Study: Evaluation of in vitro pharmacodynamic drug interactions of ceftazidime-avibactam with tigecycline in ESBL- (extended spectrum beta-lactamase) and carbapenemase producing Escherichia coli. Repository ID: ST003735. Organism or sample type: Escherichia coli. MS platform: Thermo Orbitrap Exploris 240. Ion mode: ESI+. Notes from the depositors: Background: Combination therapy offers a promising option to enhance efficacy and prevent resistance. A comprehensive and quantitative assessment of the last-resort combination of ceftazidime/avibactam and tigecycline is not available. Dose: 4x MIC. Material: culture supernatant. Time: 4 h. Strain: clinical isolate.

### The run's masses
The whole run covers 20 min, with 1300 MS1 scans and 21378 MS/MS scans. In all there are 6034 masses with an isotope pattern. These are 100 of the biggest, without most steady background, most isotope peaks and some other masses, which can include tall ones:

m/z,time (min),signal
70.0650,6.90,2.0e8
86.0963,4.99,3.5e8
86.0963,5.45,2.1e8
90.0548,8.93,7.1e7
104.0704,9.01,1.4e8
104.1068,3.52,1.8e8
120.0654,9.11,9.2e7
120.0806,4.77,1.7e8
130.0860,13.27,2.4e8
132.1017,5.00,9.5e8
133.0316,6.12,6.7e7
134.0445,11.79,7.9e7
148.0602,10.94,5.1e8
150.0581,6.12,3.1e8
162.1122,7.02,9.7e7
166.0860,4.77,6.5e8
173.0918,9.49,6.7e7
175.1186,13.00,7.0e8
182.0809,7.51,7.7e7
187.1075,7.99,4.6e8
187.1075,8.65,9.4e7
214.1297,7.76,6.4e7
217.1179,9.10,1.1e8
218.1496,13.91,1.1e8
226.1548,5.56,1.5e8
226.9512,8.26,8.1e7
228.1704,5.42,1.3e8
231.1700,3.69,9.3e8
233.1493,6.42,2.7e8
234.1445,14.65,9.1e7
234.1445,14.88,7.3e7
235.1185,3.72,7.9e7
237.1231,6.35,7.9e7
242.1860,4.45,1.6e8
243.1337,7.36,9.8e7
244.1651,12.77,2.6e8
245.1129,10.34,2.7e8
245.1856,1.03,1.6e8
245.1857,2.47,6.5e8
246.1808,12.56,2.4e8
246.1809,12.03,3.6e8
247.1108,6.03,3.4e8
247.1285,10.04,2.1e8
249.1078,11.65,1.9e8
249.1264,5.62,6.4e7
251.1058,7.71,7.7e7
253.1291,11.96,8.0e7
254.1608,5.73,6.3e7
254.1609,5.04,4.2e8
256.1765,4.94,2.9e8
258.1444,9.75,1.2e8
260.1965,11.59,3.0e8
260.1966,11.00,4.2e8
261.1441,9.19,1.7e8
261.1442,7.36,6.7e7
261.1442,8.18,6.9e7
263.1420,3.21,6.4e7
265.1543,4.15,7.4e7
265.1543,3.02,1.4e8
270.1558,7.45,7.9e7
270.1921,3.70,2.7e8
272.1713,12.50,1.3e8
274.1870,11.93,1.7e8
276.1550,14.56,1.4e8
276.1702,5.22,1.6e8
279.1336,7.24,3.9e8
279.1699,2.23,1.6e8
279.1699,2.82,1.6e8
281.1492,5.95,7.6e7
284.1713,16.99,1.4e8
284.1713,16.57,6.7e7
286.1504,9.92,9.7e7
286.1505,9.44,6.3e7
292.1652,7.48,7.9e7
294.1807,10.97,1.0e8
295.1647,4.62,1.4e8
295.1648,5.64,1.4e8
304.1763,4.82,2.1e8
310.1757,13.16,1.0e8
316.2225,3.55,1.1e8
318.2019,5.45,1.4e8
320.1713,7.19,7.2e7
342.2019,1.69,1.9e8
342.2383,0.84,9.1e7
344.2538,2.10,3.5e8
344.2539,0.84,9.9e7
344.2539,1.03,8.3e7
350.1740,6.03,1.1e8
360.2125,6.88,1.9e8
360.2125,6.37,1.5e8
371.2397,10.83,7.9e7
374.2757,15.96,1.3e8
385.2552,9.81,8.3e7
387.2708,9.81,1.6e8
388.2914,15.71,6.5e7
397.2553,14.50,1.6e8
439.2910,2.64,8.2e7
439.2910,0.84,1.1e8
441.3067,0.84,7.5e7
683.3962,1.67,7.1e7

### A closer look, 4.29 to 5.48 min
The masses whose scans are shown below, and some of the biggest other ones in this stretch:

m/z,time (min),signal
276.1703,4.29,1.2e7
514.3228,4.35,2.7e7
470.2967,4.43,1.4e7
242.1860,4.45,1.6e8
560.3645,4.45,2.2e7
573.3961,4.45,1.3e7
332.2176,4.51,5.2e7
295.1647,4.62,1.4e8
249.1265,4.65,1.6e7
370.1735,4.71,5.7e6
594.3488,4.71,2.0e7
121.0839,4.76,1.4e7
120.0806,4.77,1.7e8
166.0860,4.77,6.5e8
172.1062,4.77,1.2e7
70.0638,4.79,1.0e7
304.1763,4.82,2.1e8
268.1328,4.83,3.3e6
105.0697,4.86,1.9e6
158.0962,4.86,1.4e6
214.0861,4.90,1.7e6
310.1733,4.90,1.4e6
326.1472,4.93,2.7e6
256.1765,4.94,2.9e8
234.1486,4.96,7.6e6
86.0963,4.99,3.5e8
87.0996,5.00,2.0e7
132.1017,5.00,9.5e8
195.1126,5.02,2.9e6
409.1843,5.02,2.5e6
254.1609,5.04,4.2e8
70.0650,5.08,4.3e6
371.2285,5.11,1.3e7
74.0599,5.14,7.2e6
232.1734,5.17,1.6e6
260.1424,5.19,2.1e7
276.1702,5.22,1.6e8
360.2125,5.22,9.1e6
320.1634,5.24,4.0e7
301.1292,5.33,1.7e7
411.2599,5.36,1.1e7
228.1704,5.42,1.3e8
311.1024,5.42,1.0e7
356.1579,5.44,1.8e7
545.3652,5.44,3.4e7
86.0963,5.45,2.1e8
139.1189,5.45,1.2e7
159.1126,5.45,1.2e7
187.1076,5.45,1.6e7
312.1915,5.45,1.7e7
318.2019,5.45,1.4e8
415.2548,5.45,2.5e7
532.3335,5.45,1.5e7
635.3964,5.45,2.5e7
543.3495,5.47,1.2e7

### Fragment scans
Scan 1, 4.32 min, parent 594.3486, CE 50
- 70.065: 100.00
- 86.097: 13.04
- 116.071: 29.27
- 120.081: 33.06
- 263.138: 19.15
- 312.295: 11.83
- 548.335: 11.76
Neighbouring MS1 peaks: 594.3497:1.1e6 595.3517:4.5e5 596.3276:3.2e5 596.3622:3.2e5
Best ion formula, uncertain: C29H48N5O8+. A better scan would help confirm this.
Fragment ions:
- 120.081 = C8H10N+
- 116.071 = C5H10NO2+
- 86.097 = C5H12N+
- 70.065 = C4H8N+

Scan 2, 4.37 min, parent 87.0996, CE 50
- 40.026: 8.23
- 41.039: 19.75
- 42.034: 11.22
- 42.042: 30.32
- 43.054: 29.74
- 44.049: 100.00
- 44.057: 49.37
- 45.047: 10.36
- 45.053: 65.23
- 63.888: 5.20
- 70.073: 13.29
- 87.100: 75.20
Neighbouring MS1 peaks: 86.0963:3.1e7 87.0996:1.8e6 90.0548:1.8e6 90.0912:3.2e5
Composition C5H12N+; not identified further. The selected precursor is its M+1 isotope peak.

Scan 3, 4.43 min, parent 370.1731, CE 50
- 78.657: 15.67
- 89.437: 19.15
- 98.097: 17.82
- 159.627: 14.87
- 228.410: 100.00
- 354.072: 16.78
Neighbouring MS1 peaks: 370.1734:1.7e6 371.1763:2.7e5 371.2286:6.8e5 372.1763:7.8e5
Composition C15H29KN3O5+; not identified further. Another ion of the same compound would help confirm this. Some main peaks are unassigned, so the spectrum may be mixed.

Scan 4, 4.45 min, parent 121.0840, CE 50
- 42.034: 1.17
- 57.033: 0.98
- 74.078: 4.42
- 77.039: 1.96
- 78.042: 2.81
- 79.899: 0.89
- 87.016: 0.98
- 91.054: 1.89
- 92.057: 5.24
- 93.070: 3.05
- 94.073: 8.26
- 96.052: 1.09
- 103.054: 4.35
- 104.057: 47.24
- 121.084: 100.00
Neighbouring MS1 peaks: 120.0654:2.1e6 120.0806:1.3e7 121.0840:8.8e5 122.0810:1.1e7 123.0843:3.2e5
Composition C8H10N+; not identified further. The selected precursor is its M+1 isotope peak.

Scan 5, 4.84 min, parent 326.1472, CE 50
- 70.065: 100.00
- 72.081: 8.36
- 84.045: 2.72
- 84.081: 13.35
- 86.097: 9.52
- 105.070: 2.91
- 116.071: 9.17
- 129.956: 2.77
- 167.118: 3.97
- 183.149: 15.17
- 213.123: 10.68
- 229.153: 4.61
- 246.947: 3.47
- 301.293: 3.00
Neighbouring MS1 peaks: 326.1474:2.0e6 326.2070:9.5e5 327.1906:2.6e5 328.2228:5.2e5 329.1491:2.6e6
Likely formula C13H25N3O4 ([M+K]+, ion C13H25KN3O4+). Another ion of the same compound would help confirm this.
Fragment ions:
- 213.123 = C10H17N2O3+
- 183.149 = C10H19N2O+
- 116.071 = C5H10NO2+
- 86.097 = C5H12N+
- 84.081 = C5H10N+
- 72.081 = C4H10N+
- 70.065 = C4H8N+

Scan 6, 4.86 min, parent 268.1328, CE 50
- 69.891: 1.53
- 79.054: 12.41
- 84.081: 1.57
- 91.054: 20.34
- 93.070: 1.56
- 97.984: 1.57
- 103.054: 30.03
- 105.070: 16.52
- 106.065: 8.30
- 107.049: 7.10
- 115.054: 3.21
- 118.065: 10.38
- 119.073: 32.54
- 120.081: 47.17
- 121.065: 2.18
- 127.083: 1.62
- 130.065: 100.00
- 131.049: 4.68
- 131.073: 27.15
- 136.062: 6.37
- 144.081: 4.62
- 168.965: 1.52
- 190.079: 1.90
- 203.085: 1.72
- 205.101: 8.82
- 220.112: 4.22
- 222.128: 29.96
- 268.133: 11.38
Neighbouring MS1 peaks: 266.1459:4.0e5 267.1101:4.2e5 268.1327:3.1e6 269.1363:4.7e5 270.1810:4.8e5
Composition C17H18NO2+; not identified further.
Candidates, with the chance of each:
- O=C(O)C(Cc1ccccc1)NCC(O)c1ccccc1 as [M+H-H2O]+ (in silico): 0.17
- 2-(1,3-dihydroisoindol-2-yl)-3-phenylpropanoic acid, O=C(O)C(Cc1ccccc1)N1Cc2ccccc2C1 as [M+H]+: 0.09
- other: 0.74
Fragment ions:
- 268.133 = C17H18NO2+ (precursor)
- 222.128 = C16H16N+ (loss of CH2O2)
- 220.112 = C16H14N+ (loss of CH4O2)
- 205.101 = C16H13+ (loss of CH5NO2)
- 144.081 = C10H10N+
- 131.073 = C9H9N+•
- 131.049 = C9H7O+
- 130.065 = C9H8N+
- 120.081 = C8H10N+
- 119.073 = C8H9N+•
- 118.065 = C8H8N+
- 107.049 = C7H7O+
- 106.065 = C7H8N+
- 105.070 = C8H9+
- 103.054 = C8H7+
- 91.054 = C7H7+
- 79.054 = C6H7+

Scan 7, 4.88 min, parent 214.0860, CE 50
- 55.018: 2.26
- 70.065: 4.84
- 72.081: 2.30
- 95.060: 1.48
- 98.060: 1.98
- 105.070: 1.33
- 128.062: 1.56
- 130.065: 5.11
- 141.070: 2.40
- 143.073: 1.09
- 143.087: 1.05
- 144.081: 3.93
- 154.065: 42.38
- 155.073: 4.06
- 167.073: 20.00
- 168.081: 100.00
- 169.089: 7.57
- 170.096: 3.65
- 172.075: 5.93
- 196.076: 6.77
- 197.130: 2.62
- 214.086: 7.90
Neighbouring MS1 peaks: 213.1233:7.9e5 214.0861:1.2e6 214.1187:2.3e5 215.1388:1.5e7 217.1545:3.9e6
Likely formula C13H11NO2 ([M+H]+, ion C13H12NO2+).
Candidates for C13H11NO2 [M+H]+, with the chance of each:
- 5-(1H-indol-3-yl)penta-2,4-dienoic acid, O=C(O)C=CC=Cc1c[nH]c2ccccc12: 0.07
- 2-(3H-pyrrolo[1,2-a]indol-3-yl)acetic acid, O=C(O)CC1C=Cn2c1cc1ccccc12: 0.05
- other: 0.88
Fragment ions:
- 214.086 = C13H12NO2+ (precursor)
- 196.076 = C13H10NO+ (loss of H2O)
- 172.075 = C11H10NO+ (loss of C2H2O)
- 168.081 = C12H10N+ (loss of CH2O2)
- 167.073 = C12H9N+•
- 154.065 = C11H8N+ (loss of C2H4O2)
- 130.065 = C9H8N+ (loss of C4H4O2)

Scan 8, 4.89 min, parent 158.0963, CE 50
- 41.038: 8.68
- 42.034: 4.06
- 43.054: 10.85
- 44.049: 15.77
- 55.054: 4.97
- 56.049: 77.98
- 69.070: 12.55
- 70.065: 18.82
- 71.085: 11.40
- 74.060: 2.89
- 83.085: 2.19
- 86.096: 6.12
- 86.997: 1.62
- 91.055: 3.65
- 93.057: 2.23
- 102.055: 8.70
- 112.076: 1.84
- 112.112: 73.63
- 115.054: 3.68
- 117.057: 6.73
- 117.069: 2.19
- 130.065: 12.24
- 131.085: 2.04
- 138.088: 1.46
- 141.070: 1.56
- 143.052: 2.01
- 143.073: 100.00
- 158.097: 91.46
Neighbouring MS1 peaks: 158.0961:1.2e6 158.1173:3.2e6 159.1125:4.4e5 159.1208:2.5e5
Composition C11H12N+; not identified further. May be an in-source fragment.
Fragment ions:
- 158.097 = C11H12N+ (precursor)
- 143.073 = C10H9N+•
- 130.065 = C9H8N+ (loss of C2H4)
- 70.065 = C4H8N+ (loss of C7H4)
- 69.070 = C5H9+ (loss of C6H3N)
- 56.049 = C3H6N+
- 55.054 = C4H7+
- 44.049 = C2H6N+
- 43.054 = C3H7+
- 42.034 = C2H4N+
- 41.038 = C3H5+

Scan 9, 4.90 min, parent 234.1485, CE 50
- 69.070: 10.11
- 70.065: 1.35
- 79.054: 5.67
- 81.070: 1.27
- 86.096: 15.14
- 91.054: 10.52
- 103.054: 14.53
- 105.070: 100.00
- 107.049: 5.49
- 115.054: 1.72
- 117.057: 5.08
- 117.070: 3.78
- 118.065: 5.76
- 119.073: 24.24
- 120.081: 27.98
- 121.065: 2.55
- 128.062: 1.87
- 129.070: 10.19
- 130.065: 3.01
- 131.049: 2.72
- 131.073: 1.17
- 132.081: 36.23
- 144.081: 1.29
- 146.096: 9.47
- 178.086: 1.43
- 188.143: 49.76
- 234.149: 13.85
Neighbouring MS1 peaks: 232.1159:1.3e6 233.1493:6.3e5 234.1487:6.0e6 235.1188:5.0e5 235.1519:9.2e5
Composition C14H20NO2+; not identified further.
Fragment ions:
- 234.149 = C14H20NO2+ (precursor)
- 188.143 = C13H18N+ (loss of CH2O2)
- 146.096 = C10H12N+ (loss of C4H8O2)
- 132.081 = C9H10N+
- 129.070 = C10H9+
- 120.081 = C8H10N+
- 119.073 = C8H9N+•
- 118.065 = C8H8N+
- 107.049 = C7H7O+
- 105.070 = C8H9+
- 103.054 = C8H7+
- 91.054 = C7H7+
- 86.096 = C5H12N+
- 79.054 = C6H7+
- 69.070 = C5H9+

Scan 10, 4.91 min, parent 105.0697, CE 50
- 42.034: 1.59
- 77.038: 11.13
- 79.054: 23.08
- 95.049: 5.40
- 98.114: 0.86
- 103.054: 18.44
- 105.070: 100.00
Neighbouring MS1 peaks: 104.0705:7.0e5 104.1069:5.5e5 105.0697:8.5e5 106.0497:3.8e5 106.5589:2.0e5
Appears at about the same time as scan 6, which has this ion among its fragments, so it may be a piece formed before the scan. Going by this scan only: Composition C8H9+; not identified further. May be an in-source fragment.
Fragment ions:
- 105.070 = C8H9+ (precursor)
- 79.054 = C6H7+ (loss of C2H2)
- 77.038 = C6H5+ (loss of C2H4)

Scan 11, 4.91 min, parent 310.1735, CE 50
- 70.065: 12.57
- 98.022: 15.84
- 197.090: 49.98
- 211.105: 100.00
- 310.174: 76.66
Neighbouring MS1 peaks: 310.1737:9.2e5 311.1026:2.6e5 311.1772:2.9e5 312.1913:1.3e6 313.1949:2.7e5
Elutes with scan 5, and together they fit one molecule, C13H25N3O4, as [M+K]+ there and [M+Na]+ here. So this ion is probably C13H25N3NaO4+.
Candidates for C13H25N3O4 [M+Na]+, with the chance of each:
- Val-Gly-Ile, CCC(C)C(NC(=O)CNC(=O)C(N)C(C)C)C(=O)O: 0.05
- Val-Gly-Leu, CC(C)CC(NC(=O)CNC(=O)C(N)C(C)C)C(=O)O: 0.04
- Ile-Gly-Val, CCC(C)C(N)C(=O)NCC(=O)NC(C(=O)O)C(C)C: 0.04
- other: 0.87
Fragment ions:
- 310.174 = C13H25N3NaO4+ (precursor)
- 211.105 = C8H16N2NaO3+ (loss of C5H9NO)
- 197.090 = C7H14N2NaO3+
- 98.022 = C2H5NNaO2+
- 70.065 = C4H8N+

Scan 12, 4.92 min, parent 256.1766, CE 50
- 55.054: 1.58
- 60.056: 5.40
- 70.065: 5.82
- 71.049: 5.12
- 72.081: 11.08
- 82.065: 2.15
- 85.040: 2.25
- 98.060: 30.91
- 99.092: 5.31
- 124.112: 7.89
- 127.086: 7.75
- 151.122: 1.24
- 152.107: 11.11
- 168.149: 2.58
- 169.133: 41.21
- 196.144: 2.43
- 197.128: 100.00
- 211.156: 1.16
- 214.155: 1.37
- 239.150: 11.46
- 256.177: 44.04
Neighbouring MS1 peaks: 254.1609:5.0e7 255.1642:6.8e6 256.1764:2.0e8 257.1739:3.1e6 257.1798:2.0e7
Composition C11H22N5O2+; not identified further.
Fragment ions:
- 256.177 = C11H22N5O2+ (precursor)
- 239.150 = C11H19N4O2+ (loss of NH3)
- 197.128 = C10H17N2O2+ (loss of CH5N3)
- 169.133 = C9H17N2O+ (loss of C2H5N3O)
- 152.107 = C9H14NO+
- 127.086 = C6H11N2O+
- 124.112 = C8H14N+
- 99.092 = C5H11N2+
- 98.060 = C5H8NO+
- 72.081 = C4H10N+
- 71.049 = C4H7O+
- 70.065 = C4H8N+

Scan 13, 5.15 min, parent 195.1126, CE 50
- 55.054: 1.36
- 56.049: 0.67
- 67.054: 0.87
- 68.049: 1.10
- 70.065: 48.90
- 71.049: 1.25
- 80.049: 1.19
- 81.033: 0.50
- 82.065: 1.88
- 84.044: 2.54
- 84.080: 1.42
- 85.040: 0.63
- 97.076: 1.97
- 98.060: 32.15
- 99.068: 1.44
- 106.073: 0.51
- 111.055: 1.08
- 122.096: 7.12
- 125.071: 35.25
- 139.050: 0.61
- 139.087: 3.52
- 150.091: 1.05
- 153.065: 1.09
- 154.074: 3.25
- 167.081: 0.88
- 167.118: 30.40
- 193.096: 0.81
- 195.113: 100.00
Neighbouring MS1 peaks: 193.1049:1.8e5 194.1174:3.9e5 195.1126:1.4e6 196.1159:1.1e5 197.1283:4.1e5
Composition C10H15N2O2+; not identified further. Likely class: Carboxylic acids and derivatives.
Fragment ions:
- 195.113 = C10H15N2O2+ (precursor)
- 167.118 = C9H15N2O+ (loss of CO)
- 139.087 = C7H11N2O+ (loss of C3H4O)
- 125.071 = C6H9N2O+ (loss of C4H6O)
- 122.096 = C8H12N+ (loss of C2H3NO2)
- 98.060 = C5H8NO+ (loss of C5H7NO)
- 97.076 = C5H9N2+ (loss of C5H6O2)
- 84.044 = C4H6NO+
- 70.065 = C4H8N+

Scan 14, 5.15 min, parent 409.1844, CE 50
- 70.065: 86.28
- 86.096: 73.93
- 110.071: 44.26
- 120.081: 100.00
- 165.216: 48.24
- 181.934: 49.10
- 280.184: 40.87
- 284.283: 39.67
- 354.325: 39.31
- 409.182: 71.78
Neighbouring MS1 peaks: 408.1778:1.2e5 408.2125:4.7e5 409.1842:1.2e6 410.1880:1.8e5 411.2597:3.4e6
Likely formula C17H30N4O5 ([M+K]+, ion C17H30KN4O5+). Another ion of the same compound would help confirm this.
Fragment ions:
- 409.182 = C17H30KN4O5+ (precursor)
- 120.081 = C8H10N+
- 110.071 = C5H8N3+
- 86.096 = C5H12N+
- 70.065 = C4H8N+

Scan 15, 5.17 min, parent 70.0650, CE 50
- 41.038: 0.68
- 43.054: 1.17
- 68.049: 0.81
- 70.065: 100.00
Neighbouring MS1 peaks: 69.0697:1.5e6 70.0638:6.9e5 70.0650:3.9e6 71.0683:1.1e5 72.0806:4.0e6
Composition C4H8N+; not identified further.
Fragment ions:
- 70.065 = C4H8N+ (precursor)
- 43.054 = C3H7+ (loss of HCN)
- 41.038 = C3H5+ (loss of CH3N)

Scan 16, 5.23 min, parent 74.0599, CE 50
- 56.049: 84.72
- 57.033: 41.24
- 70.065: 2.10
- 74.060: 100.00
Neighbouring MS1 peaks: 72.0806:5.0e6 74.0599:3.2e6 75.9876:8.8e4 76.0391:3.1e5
Likely formula C3H7NO ([M+H]+, ion C3H8NO+).
Candidates for C3H7NO [M+H]+, with the chance of each:
- Aminoacetone, CC(=O)CN: 0.32
- other: 0.68
Fragment ions:
- 74.060 = C3H8NO+ (precursor)
- 57.033 = C3H5O+ (loss of NH3)
- 56.049 = C3H6N+ (loss of H2O)

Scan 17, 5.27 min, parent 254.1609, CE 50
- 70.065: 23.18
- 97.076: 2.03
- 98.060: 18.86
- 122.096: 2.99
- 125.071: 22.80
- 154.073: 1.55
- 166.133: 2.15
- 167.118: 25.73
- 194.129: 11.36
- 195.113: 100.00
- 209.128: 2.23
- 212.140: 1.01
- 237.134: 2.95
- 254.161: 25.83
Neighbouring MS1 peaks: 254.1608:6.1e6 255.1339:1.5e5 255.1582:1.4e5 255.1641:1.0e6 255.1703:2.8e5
[M+H]+ of C11H19N5O2; a weak lead is Verpacamide A, NC(N)=NCCCC1NC(=O)C2CCCN2C1=O or something close to it.
Fragment ions:
- 254.161 = C11H20N5O2+ (precursor)
- 195.113 = C10H15N2O2+ (loss of CH5N3)
- 194.129 = C10H16N3O+ (loss of CH4N2O)
- 167.118 = C9H15N2O+ (loss of C2H5N3O)
- 125.071 = C6H9N2O+
- 98.060 = C5H8NO+
- 70.065 = C4H8N+

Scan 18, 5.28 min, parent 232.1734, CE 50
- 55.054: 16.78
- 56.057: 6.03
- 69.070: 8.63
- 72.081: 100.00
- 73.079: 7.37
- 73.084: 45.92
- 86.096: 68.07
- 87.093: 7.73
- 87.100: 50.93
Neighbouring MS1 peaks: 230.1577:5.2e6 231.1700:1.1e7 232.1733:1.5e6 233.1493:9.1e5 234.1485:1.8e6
[M+H]+ of C11H22N2O3; a weak lead is ValylIsoleucine, CCC(C)C(NC(=O)C(N)C(C)C)C(=O)O or something close to it. Likely class: Carboxylic acids and derivatives. The selected precursor is its M+1 isotope peak.

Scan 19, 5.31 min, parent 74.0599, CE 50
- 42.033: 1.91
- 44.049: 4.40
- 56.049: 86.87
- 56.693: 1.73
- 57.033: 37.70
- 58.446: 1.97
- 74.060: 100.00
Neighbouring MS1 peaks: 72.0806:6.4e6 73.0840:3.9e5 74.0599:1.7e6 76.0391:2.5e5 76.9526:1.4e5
Composition C3H8NO+; not identified further. May be an in-source fragment.
Fragment ions:
- 74.060 = C3H8NO+ (precursor)
- 57.033 = C3H5O+ (loss of NH3)
- 56.049 = C3H6N+ (loss of H2O)
- 44.049 = C2H6N+ (loss of CH2O)

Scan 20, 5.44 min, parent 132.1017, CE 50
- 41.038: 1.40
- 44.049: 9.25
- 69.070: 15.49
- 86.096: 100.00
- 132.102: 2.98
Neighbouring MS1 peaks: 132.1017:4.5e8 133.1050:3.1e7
Likely Leucine, CC(C)CC(N)C(=O)O or a close isomer (C6H13NO2, [M+H]+). Likely class: Carboxylic acids and derivatives.
Candidates for C6H13NO2 [M+H]+, with the chance of each:
- Leucine, CC(C)CC(N)C(=O)O: 0.41
- other: 0.59
Fragment ions:
- 132.102 = C6H14NO2+ (precursor)
- 86.096 = C5H12N+ (loss of CH2O2)
- 69.070 = C5H9+ (loss of CH5NO2)
- 44.049 = C2H6N+ (loss of C4H8O2)

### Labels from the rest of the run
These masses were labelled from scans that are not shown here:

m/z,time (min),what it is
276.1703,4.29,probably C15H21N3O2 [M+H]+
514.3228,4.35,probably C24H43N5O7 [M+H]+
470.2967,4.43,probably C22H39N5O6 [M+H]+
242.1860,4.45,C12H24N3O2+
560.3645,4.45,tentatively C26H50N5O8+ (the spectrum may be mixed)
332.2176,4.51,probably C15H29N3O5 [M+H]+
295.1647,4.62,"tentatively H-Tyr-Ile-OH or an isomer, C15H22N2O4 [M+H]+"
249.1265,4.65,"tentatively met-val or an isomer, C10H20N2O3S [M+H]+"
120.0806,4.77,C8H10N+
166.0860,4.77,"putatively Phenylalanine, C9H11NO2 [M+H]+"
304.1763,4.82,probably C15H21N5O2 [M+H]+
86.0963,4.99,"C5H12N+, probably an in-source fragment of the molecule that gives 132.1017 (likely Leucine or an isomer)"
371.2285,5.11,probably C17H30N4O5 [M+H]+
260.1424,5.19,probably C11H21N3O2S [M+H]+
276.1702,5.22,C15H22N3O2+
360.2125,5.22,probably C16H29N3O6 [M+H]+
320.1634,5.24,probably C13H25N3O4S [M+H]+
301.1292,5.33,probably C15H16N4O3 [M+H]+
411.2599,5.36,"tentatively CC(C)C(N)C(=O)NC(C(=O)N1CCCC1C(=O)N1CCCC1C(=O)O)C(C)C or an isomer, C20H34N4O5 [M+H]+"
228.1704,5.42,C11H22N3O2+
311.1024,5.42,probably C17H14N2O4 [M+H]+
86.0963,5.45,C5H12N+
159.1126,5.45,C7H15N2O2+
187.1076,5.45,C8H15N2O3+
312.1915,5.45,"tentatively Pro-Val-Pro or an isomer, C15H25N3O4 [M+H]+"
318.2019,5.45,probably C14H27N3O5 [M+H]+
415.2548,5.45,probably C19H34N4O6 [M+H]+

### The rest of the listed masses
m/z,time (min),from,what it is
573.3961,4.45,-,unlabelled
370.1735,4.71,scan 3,probably C15H29KN3O5+ (the spectrum may be mixed)
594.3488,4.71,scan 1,tentatively C29H48N5O8+
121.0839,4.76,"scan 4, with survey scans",probably an isotope peak of 120.0806
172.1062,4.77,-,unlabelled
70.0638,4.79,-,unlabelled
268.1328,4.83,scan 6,C17H18NO2+
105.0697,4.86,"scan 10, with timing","C8H9+, probably an in-source fragment of the molecule that gives 234.1486 (C14H20NO2+)"
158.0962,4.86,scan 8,C11H12N+
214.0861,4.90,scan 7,probably C13H11NO2 [M+H]+
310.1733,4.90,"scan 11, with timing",probably [M+Na]+ of the molecule that gives 326.1472 (C13H25N3O4)
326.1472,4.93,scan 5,probably C13H25N3O4 [M+K]+
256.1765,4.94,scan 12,C11H22N5O2+
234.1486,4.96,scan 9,C14H20NO2+
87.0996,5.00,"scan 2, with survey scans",probably an isotope peak of 86.0963
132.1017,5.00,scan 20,"likely Leucine or an isomer, C6H13NO2 [M+H]+"
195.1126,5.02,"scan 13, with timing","C10H15N2O2+, probably an in-source fragment of the molecule that gives 254.1609 (tentatively Verpacamide A or an isomer)"
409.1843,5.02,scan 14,probably C17H30N4O5 [M+K]+
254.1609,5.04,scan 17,"tentatively Verpacamide A or an isomer, C11H19N5O2 [M+H]+"
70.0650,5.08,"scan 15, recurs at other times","C4H8N+ (perhaps background, or a peak's tail)"
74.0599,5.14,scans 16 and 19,probably C3H7NO [M+H]+
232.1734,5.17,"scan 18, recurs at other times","perhaps an isotope peak of C11H23N2O3+ (perhaps background, or a peak's tail)"
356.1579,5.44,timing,probably [M+K]+ of the molecule that gives 318.2019 (C14H27N3O5)
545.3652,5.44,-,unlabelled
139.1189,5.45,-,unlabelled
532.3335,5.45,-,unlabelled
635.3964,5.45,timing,probably [2M+H]+ of the molecule that gives 318.2019 (C14H27N3O5)
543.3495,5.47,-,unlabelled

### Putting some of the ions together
- At 4.93 min, 2 masses probably come from one molecule, C13H25N3O4: 326.1472 [M+K]+ and 310.1733 [M+Na]+.
- At 5.00 min, 2 masses probably come from one molecule, likely Leucine or an isomer (C6H13NO2): 132.1017 [M+H]+ and 86.0963 fragment.
- At 5.04 min, 2 masses probably come from one molecule, tentatively Verpacamide A or an isomer (C11H19N5O2): 254.1609 [M+H]+ and 195.1126 fragment.
- At 5.45 min, 3 masses probably come from one molecule, C14H27N3O5: 318.2019 [M+H]+, 356.1579 [M+K]+ and 635.3964 [2M+H]+.